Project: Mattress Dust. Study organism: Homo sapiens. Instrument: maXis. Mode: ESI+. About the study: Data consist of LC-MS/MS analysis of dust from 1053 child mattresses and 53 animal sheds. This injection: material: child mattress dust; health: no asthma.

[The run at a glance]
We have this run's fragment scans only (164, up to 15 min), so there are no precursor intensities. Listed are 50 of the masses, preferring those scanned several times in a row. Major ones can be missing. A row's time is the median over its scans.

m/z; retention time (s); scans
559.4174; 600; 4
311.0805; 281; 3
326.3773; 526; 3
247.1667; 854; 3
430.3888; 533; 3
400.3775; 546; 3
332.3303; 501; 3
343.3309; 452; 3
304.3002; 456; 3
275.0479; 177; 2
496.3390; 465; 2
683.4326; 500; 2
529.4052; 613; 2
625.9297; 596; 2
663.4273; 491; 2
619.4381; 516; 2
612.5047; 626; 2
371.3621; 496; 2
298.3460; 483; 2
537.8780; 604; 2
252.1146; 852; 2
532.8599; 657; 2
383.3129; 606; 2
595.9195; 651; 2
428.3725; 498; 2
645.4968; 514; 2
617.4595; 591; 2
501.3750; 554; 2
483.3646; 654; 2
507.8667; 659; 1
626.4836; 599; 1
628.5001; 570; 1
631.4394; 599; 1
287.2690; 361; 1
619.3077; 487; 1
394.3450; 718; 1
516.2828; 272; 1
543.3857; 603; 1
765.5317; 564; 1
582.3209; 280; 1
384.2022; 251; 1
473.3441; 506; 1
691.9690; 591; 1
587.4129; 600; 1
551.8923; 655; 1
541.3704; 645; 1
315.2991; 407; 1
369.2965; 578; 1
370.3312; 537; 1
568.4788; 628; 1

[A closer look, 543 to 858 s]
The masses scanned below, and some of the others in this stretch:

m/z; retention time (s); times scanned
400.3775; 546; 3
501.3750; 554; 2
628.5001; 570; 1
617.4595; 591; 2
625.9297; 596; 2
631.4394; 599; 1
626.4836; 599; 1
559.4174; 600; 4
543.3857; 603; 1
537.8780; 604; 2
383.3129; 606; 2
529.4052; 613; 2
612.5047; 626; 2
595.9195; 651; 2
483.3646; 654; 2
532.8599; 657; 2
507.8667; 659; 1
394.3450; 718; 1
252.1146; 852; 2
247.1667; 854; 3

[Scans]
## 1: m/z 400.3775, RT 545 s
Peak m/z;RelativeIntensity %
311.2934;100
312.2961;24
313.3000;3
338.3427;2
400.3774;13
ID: [M]+ of C24H50NO3; a weak lead is 2-hydroxyethyl-dimethyl-(2-octadecanoyloxyethyl)azanium, CCCCCCCCCCCCCCCCCC(=O)OCC[N+](C)(C)CCO or something close to it. Estimated probability 0.59.
Peak formulas, by exact mass: 311.2934 C20H39O2+ (C4H11NO lost) | 400.3774 C24H50NO3+ precursor

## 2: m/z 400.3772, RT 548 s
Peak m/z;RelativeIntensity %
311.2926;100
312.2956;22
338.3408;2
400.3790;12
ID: Best ion formula, uncertain: C24H50NO3+. Estimated probability 0.85.
Chance of each structure for C24H50NO3 [M]+: 2-hydroxyethyl-dimethyl-(2-octadecanoyloxyethyl)azanium, CCCCCCCCCCCCCCCCCC(=O)OCC[N+](C)(C)CCO: 10% | other: 90%
Peak formulas, by exact mass: 311.2926 C20H39O2+ (C4H11NO lost) | 400.3790 C24H50NO3+ precursor

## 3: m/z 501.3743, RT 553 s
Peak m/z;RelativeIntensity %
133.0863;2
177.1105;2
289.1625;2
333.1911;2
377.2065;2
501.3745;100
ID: [M+Na]+ of C26H54O7; a weak lead is 3,6,9,12,15,18-Hexaoxadotriacontan-1-ol, CCCCCCCCCCCCCCOCCOCCOCCOCCOCCOCCO or something close to it. Estimated probability 0.66.
Peak formulas, by exact mass: 289.1625 C12H26NaO6+ | 333.1911 C14H30NaO7+ | 501.3745 C26H54NaO7+ precursor

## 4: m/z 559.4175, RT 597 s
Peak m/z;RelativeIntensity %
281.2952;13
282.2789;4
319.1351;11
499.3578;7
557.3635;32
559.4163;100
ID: Best ion formula, uncertain: C29H60NaO8+. A better scan would help confirm this.

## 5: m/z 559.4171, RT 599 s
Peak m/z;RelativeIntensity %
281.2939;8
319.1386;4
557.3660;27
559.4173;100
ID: Best ion formula, uncertain: C29H60NaO8+. A better scan would help confirm this.

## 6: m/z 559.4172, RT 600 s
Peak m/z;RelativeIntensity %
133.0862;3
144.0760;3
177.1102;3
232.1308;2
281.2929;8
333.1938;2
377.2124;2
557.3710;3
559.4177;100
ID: Best ion formula, uncertain: C29H60NaO8+. A better scan would help confirm this.

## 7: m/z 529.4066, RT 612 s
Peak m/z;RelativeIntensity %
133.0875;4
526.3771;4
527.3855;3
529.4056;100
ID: Best ion formula, uncertain: C28H58NaO7+. Another ion of the same compound would help confirm this.

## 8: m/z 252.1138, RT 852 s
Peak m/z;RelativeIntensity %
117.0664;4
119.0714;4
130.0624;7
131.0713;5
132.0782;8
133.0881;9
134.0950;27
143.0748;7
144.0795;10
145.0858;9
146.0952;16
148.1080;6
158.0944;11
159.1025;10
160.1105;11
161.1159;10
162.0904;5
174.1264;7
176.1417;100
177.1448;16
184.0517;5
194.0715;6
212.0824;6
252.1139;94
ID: Tentative formulas, best first: C14H19ClNO+, score 0.22. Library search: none.

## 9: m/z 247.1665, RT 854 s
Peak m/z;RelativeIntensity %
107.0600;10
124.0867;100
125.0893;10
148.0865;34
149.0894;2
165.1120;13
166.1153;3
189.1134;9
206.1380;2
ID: Best ion formula, uncertain: C12H19N6+. Estimated probability 0.74.
Peak formulas, by exact mass: 107.0600 C6H7N2+ | 124.0867 C6H10N3+ | 148.0865 C8H10N3+ (C4H9N3 lost) | 165.1120 C8H13N4+ (C4H6N2 lost) | 189.1134 C10H13N4+ (C2H6N2 lost)

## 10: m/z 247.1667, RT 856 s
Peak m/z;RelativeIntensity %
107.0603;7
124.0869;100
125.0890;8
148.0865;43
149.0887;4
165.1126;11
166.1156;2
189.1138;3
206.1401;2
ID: Best ion formula, uncertain: C12H19N6+. Estimated probability 0.74.
Peak formulas, by exact mass: 107.0603 C6H7N2+ | 124.0869 C6H10N3+ | 148.0865 C8H10N3+ (C4H9N3 lost) | 165.1126 C8H13N4+ (C4H6N2 lost)

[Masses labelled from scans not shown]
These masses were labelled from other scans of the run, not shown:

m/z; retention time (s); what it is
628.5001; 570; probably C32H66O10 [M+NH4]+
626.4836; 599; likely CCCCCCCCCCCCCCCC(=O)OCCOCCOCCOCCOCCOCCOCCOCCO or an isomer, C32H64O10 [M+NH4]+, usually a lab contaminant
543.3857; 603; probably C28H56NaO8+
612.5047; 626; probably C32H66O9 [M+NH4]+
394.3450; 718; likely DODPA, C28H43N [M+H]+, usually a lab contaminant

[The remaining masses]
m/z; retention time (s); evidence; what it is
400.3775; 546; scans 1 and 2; tentatively 2-hydroxyethyl-dimethyl-(2-octadecanoyloxyethyl)azanium or an isomer, C24H50NO3 [M]+, usually a lab contaminant
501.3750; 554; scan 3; tentatively 3,6,9,12,15,18-Hexaoxadotriacontan-1-ol or an isomer, C26H54O7 [M+Na]+, usually a lab contaminant
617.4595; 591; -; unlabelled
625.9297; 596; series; probably a PEG-type polymer or detergent, one of a series 44.026 Da apart in neutral mass
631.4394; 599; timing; probably [M+Na]+ of the molecule that gives 626.4836 (C32H64O10), usually a lab contaminant
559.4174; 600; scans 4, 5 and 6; tentatively C29H60NaO8+
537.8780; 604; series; probably a PEG-type polymer or detergent, one of a series 44.026 Da apart in neutral mass
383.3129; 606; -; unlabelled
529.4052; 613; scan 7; tentatively C28H58NaO7+
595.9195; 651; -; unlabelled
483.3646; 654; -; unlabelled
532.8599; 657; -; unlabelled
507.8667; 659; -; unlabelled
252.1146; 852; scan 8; unlabelled
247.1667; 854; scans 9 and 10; tentatively C12H19N6+

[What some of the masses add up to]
- At 599 s, 2 masses probably come from one molecule, likely CCCCCCCCCCCCCCCC(=O)OCCOCCOCCOCCOCCOCCOCCOCCO or an isomer (C32H64O10), usually a lab contaminant: 626.4836 [M+NH4]+ and 631.4394 [M+Na]+.